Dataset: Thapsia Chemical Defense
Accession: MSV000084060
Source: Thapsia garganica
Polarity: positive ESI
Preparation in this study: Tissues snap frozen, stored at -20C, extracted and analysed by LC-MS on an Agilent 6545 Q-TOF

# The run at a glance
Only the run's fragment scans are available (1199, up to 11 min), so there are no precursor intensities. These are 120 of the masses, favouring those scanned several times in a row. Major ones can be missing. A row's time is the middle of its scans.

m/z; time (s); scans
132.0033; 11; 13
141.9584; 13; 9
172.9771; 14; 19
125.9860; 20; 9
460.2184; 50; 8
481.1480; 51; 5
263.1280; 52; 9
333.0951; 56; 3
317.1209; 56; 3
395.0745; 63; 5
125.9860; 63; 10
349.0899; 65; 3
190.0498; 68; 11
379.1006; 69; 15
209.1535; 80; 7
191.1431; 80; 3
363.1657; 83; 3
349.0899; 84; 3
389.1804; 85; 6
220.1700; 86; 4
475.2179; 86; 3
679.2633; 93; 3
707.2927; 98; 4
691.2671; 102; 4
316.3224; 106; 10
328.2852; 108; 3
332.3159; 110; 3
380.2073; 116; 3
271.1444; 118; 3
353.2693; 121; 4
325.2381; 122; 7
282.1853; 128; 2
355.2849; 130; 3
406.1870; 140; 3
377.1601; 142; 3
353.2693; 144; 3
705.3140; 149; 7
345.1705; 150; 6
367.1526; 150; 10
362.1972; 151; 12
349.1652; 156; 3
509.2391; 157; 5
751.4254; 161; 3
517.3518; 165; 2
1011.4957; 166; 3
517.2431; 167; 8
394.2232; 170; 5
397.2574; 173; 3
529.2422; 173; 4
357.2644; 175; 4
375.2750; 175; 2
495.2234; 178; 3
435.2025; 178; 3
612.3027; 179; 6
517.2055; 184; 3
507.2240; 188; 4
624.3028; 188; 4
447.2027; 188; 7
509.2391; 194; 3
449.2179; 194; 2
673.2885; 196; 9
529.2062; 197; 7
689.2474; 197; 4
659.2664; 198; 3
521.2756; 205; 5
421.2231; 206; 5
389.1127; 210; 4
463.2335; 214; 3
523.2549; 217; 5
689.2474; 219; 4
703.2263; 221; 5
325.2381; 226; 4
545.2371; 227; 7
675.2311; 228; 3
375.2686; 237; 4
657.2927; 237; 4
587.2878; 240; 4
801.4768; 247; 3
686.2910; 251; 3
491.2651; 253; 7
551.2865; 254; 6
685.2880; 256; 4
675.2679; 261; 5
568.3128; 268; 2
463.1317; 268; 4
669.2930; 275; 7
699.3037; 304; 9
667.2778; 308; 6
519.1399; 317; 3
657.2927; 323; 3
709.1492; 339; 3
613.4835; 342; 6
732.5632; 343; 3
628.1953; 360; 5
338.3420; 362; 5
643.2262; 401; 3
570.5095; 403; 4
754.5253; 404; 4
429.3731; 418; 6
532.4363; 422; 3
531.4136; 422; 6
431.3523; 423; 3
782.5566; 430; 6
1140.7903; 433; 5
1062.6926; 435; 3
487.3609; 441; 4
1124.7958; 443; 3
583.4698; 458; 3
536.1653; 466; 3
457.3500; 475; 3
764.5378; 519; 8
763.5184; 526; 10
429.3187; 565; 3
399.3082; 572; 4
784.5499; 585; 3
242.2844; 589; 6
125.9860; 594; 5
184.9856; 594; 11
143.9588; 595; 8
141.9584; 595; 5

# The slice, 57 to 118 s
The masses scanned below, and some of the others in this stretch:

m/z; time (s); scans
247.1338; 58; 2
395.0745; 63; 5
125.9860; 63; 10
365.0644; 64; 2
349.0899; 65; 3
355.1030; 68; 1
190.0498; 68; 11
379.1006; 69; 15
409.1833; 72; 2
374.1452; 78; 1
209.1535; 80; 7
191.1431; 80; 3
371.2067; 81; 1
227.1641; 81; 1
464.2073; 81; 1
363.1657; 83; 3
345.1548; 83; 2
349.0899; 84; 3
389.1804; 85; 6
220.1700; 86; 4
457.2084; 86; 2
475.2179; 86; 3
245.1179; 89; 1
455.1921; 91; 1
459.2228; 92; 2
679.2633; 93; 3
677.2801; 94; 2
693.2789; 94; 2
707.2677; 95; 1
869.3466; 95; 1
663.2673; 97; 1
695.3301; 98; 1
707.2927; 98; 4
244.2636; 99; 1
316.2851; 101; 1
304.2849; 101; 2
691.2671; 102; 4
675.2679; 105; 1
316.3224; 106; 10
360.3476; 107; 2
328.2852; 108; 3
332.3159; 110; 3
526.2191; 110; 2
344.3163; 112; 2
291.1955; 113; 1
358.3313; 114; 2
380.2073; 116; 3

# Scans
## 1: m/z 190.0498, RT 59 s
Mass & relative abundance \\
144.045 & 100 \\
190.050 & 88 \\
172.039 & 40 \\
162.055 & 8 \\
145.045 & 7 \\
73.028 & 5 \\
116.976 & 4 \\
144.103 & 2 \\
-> Likely Kynurenic acid, O=C(O)c1cc(=O)c2ccccc2[nH]1 (C10H7NO3, [M+H]+).
Ranked candidates for C10H7NO3 [M+H]+:
  78% Kynurenic acid, O=C(O)c1cc(=O)c2ccccc2[nH]1
  4% 8-hydroxy-2-quinolinecarboxylic acid, O=C(O)c1ccc2cccc(O)c2n1
  18% something else
Assigned peaks:
  190.050 C10H8NO3+ (precursor)
  172.039 C10H6NO2+ (loss of H2O)
  162.055 C9H8NO2+ (loss of CO)
  144.045 C9H6NO+ (loss of CH2O2)

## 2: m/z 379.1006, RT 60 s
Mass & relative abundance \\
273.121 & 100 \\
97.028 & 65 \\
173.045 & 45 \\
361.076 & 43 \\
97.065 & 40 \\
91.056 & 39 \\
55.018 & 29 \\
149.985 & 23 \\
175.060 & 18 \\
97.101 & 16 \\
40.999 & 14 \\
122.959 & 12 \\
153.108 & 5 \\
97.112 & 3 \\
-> Ion C16H20NaO9+, likely [M+Na]+ of C16H20O9; structure open. This scan alone may not settle the call.
Assigned peaks:
  175.060 C7H11O5+
  173.045 C7H9O5+
  97.101 C7H13+
  97.065 C6H9O+
  97.028 C5H5O2+
  55.018 C3H3O+
  40.999 H2NaO+

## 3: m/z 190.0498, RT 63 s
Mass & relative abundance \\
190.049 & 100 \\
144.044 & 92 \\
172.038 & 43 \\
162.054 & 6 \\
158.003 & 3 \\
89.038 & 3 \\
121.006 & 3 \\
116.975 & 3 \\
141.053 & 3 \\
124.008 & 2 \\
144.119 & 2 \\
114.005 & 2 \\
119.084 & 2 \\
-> Likely Kynurenic acid, O=C(O)c1cc(=O)c2ccccc2[nH]1 (C10H7NO3, [M+H]+).
Ranked candidates for C10H7NO3 [M+H]+:
  77% Kynurenic acid, O=C(O)c1cc(=O)c2ccccc2[nH]1
  4% 8-hydroxy-2-quinolinecarboxylic acid, O=C(O)c1ccc2cccc(O)c2n1
  19% something else
Assigned peaks:
  190.049 C10H8NO3+ (precursor)
  172.038 C10H6NO2+ (loss of H2O)
  162.054 C9H8NO2+ (loss of CO)
  144.044 C9H6NO+ (loss of CH2O2)

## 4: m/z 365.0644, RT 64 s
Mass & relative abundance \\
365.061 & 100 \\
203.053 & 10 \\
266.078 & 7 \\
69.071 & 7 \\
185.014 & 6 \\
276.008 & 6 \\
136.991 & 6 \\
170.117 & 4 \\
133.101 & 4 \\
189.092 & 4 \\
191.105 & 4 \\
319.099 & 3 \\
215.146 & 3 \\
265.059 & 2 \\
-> Low-mass fragments fit 133.101 C10H13+.

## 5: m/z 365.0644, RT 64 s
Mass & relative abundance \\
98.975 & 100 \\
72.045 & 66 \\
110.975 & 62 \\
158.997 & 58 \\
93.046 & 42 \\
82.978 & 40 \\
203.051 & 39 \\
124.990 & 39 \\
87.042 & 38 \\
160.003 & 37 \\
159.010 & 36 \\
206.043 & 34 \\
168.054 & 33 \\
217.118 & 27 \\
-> Low-mass fragments fit 72.045 C3H6NO+. Candidate ion formulas, none certain: C12H17N2O9S+ 0.35.

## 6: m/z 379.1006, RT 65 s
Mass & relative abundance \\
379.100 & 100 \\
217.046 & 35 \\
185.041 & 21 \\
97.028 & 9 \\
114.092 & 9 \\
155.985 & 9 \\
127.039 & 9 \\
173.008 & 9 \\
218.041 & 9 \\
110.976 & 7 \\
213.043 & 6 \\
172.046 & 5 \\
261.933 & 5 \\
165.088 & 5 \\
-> Best ion formula, uncertain: C16H20NaO9+. This scan alone may not settle the call.
Assigned peaks:
  379.100 C16H20NaO9+ (precursor)
  217.046 C10H10NaO4+
  185.041 C6H10NaO5+
  173.008 C6H5O6+
  165.088 C8H14NaO2+
  127.039 C6H7O3+
  97.028 C5H5O2+

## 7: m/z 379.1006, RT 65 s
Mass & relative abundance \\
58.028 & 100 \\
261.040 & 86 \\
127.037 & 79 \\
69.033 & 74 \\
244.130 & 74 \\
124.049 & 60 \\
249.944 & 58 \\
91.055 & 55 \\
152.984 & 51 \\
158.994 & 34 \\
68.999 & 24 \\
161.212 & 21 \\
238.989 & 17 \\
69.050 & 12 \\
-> Best ion formula, uncertain: C16H20NaO9+. This scan alone may not settle the call.

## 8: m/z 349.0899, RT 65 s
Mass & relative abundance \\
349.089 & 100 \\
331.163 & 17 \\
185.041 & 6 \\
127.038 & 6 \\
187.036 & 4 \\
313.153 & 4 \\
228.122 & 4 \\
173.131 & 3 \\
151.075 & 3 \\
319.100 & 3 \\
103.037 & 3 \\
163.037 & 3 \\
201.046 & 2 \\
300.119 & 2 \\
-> The ion is C15H18NaO8+. This scan alone may not settle the call.

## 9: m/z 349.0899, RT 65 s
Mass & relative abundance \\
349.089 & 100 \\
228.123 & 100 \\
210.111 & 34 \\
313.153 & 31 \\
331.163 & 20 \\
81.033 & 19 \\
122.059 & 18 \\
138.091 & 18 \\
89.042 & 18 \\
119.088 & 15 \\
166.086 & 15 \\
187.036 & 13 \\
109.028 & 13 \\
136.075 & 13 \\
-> The ion is C15H18NaO8+. This scan alone may not settle the call. Much of the strong signal is not assigned to this ion.

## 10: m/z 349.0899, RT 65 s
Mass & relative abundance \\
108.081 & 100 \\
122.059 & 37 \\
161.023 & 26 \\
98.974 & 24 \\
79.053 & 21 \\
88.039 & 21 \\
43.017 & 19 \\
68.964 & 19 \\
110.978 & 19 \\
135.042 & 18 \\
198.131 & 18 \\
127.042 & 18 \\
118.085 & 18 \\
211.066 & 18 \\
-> Best ion formula, uncertain: C15H18NaO8+. This scan alone may not settle the call. Much of the strong signal is not assigned to this ion.

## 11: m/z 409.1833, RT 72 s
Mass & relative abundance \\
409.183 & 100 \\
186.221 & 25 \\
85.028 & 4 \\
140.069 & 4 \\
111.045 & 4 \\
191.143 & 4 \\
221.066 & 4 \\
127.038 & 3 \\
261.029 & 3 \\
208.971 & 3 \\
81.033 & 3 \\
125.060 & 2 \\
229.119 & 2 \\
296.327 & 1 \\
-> Low-mass fragments fit 111.045 C6H7O2+, 85.028 C4H5O2+.

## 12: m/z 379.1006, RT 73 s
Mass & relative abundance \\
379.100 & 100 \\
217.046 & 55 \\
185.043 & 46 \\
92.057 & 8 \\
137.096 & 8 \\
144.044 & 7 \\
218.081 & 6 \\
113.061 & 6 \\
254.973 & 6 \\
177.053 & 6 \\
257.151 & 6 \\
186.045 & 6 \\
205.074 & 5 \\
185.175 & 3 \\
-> Ion C16H20NaO9+, likely [M+Na]+ of C16H20O9; structure open.
Ranked candidates for C16H20O9 [M+Na]+:
  10% Feruloyl Hexoside, COc1cc(C=CC(=O)OC2OC(CO)C(O)C(O)C2O)ccc1O
  90% something else
Assigned peaks:
  379.100 C16H20NaO9+ (precursor)
  254.973 C7H4NaO9+
  217.046 C10H10NaO4+
  137.096 C9H13O+

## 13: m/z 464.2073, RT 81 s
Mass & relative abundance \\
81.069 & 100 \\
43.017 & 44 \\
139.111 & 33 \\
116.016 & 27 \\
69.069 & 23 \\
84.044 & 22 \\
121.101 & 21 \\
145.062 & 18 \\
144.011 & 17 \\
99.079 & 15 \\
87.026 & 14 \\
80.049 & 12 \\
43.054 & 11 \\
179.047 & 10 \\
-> Best ion formula, uncertain: C19H34N3O8S+. Likely class: Carboxylic acids and derivatives.
Ranked candidates for C19H33N3O8S [M+H]+:
  38% GSHNA, CCCCCC1OC(O)CC1SCC(NC(=O)CCC(N)C(=O)O)C(=O)NCC(=O)O
  12% CCCCCC1(O)CC(SCC(NC(=O)CCC(N)C(=O)O)C(=O)NCC(=O)O)CO1
  50% something else
Assigned peaks:
  145.062 C8H7N3+•
  144.011 C5H6NO2S+
  139.111 C9H15O+
  121.101 C9H13+
  116.016 C4H6NOS+
  87.026 C4H7S+
  84.044 C4H6NO+
  81.069 C6H9+
  80.049 C5H6N+
  69.069 C5H9+
  43.054 C3H7+
  43.017 C2H3O+

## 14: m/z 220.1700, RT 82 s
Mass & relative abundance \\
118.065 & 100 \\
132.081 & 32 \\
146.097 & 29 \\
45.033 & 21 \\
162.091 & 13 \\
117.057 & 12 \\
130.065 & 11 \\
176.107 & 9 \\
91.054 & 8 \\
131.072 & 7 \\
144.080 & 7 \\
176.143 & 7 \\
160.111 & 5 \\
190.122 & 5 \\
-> Ion C14H22NO+, likely [M+H]+ of C14H21NO; structure open.
Assigned peaks:
  190.122 C12H16NO+ (loss of C2H6)
  176.143 C12H18N+ (loss of C2H4O)
  176.107 C11H14NO+ (loss of C3H8)
  162.091 C10H12NO+ (loss of C4H10)
  160.111 C11H14N+ (loss of C3H8O)
  146.097 C10H12N+ (loss of C4H10O)
  132.081 C9H10N+ (loss of C5H12O)
  118.065 C8H8N+
  117.057 C8H7N+•
  91.054 C7H7+
  45.033 C2H5O+

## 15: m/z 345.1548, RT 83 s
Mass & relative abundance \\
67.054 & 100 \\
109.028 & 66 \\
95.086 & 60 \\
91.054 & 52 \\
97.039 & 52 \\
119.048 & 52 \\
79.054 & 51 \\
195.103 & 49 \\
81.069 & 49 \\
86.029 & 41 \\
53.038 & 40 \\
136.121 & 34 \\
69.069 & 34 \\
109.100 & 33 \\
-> Ion C16H25O8+, likely [M+H]+ of C16H24O8; structure open. This scan alone may not settle the call.
Ranked candidates for C16H24O8 [M+H]+:
  11% CC1=COC(=O)C2C(C)CCC12OC1OC(CO)C(O)C(O)C1O
  89% something else
Assigned peaks:
  119.048 C8H7O+
  109.100 C8H13+
  109.028 C6H5O2+
  95.086 C7H11+
  91.054 C7H7+
  81.069 C6H9+
  79.054 C6H7+
  69.069 C5H9+
  67.054 C5H7+
  53.038 C4H5+

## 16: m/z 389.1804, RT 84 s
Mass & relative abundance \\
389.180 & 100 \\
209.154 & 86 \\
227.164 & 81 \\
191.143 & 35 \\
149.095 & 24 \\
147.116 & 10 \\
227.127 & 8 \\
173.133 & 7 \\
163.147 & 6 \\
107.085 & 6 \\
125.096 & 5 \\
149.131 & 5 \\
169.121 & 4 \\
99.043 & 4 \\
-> Best ion formula, uncertain: C18H29O9+. This scan alone may not settle the call.
Ranked candidates for C18H28O9 [M+H]+:
  9% CC=CC(CC1C(=O)CCC1CC(=O)O)OC1OC(CO)C(O)C(O)C1O
  3% 12:4+3O fatty acyl hexoside, O=C(O)CC1CCC(=O)C1CC=CCCOC1OC(CO)C(O)C(O)C1O
  88% something else
Assigned peaks:
  389.180 C18H29O9+ (precursor)
  227.164 C13H23O3+
  227.127 C12H19O4+
  209.154 C13H21O2+
  191.143 C13H19O+
  173.133 C13H17+
  169.121 C10H17O2+
  163.147 C12H19+
  149.095 C10H13O+
  147.116 C11H15+
  125.096 C8H13O+
  107.085 C8H11+
  99.043 C5H7O2+

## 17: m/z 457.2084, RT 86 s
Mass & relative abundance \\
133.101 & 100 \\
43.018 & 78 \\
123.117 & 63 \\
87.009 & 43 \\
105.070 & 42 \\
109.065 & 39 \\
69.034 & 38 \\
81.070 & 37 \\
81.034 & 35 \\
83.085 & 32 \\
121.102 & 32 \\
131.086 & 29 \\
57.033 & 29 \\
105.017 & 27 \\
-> Best ion formula, uncertain: C22H33O10+. Another ion of the same compound would help confirm this.
Assigned peaks:
  133.101 C10H13+
  131.086 C10H11+
  123.117 C9H15+
  121.102 C9H13+
  109.065 C7H9O+
  105.070 C8H9+
  105.017 C3H5O4+
  87.009 C3H3O3+
  83.085 C6H11+
  81.070 C6H9+
  81.034 C5H5O+
  69.034 C4H5O+
  57.033 C3H5O+
  43.018 C2H3O+

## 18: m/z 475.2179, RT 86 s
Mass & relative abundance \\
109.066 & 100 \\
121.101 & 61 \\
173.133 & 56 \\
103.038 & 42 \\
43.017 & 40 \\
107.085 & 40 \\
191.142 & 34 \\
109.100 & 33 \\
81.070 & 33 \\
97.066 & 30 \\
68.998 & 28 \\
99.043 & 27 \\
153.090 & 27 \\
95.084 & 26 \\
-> Low-mass fragments fit 173.133 C13H17+, 121.101 C9H13+, 109.100 C8H13+, 107.085 C8H11+, 103.038 C4H7O3+, 97.066 C6H9O+, 81.070 C6H9+, 43.017 C2H3O+.

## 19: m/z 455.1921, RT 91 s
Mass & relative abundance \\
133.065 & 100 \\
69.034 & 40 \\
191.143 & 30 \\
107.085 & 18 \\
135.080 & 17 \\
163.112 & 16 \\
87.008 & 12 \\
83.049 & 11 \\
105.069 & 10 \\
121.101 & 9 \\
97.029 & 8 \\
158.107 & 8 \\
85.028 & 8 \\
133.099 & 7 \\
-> Best ion formula, uncertain: C22H31O10+.
Assigned peaks:
  191.143 C13H19O+
  163.112 C11H15O+
  135.080 C9H11O+
  133.065 C9H9O+
  121.101 C9H13+
  107.085 C8H11+
  105.069 C8H9+
  97.029 C5H5O2+
  87.008 C3H3O3+
  85.028 C4H5O2+
  83.049 C5H7O+
  69.034 C4H5O+

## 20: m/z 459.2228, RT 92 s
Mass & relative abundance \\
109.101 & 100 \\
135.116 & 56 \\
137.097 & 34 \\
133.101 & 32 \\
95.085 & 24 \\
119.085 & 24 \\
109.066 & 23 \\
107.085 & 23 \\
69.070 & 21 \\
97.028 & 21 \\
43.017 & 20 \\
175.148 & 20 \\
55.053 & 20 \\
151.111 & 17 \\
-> [M+H]+ of C22H34O10; a weak lead is CC1=CC(=O)CC(C)(C)C1CCC(C)OC1OC(COC(=O)CC(=O)O)C(O)C(O)C1O or something close to it. Likely class: Fatty Acyls.
Ranked candidates for C22H34O10 [M+H]+:
  38% CC1=CC(=O)CC(C)(C)C1CCC(C)OC1OC(COC(=O)CC(=O)O)C(O)C(O)C1O
  62% something else
Assigned peaks:
  175.148 C13H19+
  151.111 C10H15O+
  137.097 C9H13O+
  135.116 C10H15+
  133.101 C10H13+
  119.085 C9H11+
  109.101 C8H13+
  109.066 C7H9O+
  107.085 C8H11+
  97.028 C5H5O2+
  95.085 C7H11+
  69.070 C5H9+
  43.017 C2H3O+

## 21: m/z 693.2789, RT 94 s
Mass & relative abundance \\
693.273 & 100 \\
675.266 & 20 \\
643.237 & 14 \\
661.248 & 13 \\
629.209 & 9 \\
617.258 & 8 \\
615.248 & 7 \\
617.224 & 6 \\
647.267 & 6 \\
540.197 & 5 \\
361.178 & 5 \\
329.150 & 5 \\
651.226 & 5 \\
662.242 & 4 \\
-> Mass differences fit H2O to 675.266, CH4O to 661.248. Candidate ion formulas, none certain: C38H42N2NaO9+ 0.10.

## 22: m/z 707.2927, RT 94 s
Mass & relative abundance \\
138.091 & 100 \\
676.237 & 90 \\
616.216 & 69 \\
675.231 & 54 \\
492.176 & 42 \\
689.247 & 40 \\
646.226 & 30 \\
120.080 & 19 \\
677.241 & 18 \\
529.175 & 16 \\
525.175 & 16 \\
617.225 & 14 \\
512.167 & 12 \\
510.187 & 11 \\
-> Low-mass fragments fit 120.080 C8H10N+. Often a marker: 120.080 (phenylalanine immonium); isomers are possible.

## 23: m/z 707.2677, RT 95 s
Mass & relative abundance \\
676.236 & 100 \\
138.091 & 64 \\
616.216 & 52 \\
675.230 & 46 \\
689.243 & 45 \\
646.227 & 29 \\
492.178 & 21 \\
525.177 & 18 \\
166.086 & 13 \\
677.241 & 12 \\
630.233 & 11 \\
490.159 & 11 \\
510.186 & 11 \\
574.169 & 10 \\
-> Unassigned.

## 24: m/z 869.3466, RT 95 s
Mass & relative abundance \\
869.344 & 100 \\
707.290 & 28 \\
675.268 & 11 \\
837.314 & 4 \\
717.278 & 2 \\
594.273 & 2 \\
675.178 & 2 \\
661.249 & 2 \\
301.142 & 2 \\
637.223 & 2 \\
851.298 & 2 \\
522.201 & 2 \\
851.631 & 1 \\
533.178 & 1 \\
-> Ion C42H53N4O16+, likely [M+H]+ of C42H52N4O16; structure open. Likely class: Tetrapyrroles and derivatives. This scan alone may not settle the call.
Assigned peaks:
  869.344 C42H53N4O16+ (precursor)
  837.314 C41H49N4O15+ (loss of CH4O)
  707.290 C36H43N4O11+
  675.178 C29H31N4O15+

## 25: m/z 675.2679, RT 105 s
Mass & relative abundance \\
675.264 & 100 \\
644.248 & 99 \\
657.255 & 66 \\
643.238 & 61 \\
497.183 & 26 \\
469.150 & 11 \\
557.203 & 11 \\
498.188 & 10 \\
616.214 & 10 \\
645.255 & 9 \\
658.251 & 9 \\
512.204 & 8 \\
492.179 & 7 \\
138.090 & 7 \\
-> Mass differences fit H2O to 657.255, CH4O to 643.238. Candidate ion formulas, none certain: C38H40N2NaO8+ 0.28; C40H39N2O8+ 0.14.

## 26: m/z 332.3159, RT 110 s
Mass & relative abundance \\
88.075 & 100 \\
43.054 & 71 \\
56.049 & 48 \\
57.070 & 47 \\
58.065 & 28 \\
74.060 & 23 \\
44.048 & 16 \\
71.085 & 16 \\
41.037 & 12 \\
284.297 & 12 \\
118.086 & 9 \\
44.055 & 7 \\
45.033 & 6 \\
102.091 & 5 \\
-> Ion C19H42NO3+, likely [M+H]+ of C19H41NO3; structure open. Likely class: Organonitrogen compounds.
Ranked candidates for C19H41NO3 [M+H]+:
  16% CCCCCCCCCCCCCCC[N+]([O-])(CCO)CCO (in silico)
  84% something else
Assigned peaks:
  118.086 C5H12NO2+
  102.091 C5H12NO+
  88.075 C4H10NO+
  74.060 C3H8NO+
  71.085 C5H11+
  58.065 C3H8N+
  57.070 C4H9+
  56.049 C3H6N+
  45.033 C2H5O+
  44.048 C2H6N+
  43.054 C3H7+
  41.037 C3H5+

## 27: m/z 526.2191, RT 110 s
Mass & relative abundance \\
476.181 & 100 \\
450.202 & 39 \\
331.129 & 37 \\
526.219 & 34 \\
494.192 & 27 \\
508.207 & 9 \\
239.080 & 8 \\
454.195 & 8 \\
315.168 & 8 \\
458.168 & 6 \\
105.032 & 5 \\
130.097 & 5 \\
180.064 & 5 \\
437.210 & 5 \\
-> Mass differences fit CH4O to 494.192.

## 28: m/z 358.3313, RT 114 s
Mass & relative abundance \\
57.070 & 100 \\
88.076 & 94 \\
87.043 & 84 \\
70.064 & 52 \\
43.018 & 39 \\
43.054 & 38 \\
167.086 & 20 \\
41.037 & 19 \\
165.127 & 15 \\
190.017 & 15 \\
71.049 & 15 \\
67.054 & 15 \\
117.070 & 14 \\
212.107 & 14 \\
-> Ion C21H44NO3+, likely [M+H]+ of C21H43NO3; structure open.
Assigned peaks:
  165.127 C11H17O+
  117.070 C9H9+
  88.076 C4H10NO+
  87.043 C4H7O2+
  71.049 C4H7O+
  70.064 C4H8N+
  67.054 C5H7+
  57.070 C4H9+
  43.054 C3H7+
  43.018 C2H3O+

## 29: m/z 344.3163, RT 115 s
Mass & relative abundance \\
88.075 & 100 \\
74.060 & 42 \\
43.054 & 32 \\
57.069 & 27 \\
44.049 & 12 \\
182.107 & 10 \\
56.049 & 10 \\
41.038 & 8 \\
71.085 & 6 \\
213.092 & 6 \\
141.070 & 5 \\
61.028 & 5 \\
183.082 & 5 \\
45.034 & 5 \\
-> Ion C20H42NO3+, likely [M+H]+ of C20H41NO3; structure open.
Assigned peaks:
  88.075 C4H10NO+
  74.060 C3H8NO+
  71.085 C5H11+
  61.028 C2H5O2+
  57.069 C4H9+
  56.049 C3H6N+
  45.034 C2H5O+
  44.049 C2H6N+
  43.054 C3H7+
  41.038 C3H5+

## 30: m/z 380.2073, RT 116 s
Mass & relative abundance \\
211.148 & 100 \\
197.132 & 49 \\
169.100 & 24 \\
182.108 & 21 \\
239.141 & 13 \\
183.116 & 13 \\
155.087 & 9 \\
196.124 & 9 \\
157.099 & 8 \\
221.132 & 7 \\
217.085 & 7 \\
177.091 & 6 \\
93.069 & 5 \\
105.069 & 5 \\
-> Best ion formula, uncertain: C20H30NO6+.
Assigned peaks:
  239.141 C17H19O+
  221.132 C17H17+
  217.085 C13H13O3+
  211.148 C16H19+
  197.132 C15H17+
  183.116 C14H15+
  182.108 C14H14+•
  177.091 C11H13O2+
  169.100 C13H13+
  105.069 C8H9+
  93.069 C7H9+

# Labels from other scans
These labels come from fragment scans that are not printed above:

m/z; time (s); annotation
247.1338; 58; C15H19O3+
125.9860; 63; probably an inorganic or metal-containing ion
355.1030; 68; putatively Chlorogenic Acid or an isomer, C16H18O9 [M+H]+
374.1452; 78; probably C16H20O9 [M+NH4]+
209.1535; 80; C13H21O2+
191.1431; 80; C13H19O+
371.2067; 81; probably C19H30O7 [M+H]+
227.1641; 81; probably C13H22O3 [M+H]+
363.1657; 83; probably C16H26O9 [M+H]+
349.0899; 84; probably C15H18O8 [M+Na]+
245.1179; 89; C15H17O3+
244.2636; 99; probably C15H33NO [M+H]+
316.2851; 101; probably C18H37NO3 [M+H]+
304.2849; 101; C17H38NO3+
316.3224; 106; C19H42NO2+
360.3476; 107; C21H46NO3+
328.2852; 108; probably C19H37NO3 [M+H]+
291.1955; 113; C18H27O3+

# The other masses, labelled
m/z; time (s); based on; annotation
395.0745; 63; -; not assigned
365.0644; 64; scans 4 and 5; not assigned
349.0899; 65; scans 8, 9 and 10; probably C15H18NaO8+
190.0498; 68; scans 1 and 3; likely Kynurenic acid, C10H7NO3 [M+H]+
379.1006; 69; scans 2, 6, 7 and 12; probably C16H20O9 [M+Na]+
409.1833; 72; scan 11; not assigned
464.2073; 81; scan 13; tentatively C19H34N3O8S+
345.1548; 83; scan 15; probably C16H24O8 [M+H]+
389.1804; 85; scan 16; tentatively C18H29O9+
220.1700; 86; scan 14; probably C14H21NO [M+H]+
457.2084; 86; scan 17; tentatively C22H33O10+
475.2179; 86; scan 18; not assigned
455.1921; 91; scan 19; tentatively C22H31O10+
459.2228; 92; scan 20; tentatively CC1=CC(=O)CC(C)(C)C1CCC(C)OC1OC(COC(=O)CC(=O)O)C(O)C(O)C1O or an isomer, C22H34O10 [M+H]+
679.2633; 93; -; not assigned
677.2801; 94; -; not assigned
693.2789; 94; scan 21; not assigned
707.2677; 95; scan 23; not assigned
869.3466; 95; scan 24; probably C42H52N4O16 [M+H]+
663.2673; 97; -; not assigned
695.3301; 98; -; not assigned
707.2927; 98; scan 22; not assigned
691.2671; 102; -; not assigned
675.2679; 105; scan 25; not assigned
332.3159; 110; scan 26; probably C19H41NO3 [M+H]+
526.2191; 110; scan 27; not assigned
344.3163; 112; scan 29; probably C20H41NO3 [M+H]+
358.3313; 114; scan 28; probably C21H43NO3 [M+H]+
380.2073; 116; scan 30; tentatively C20H30NO6+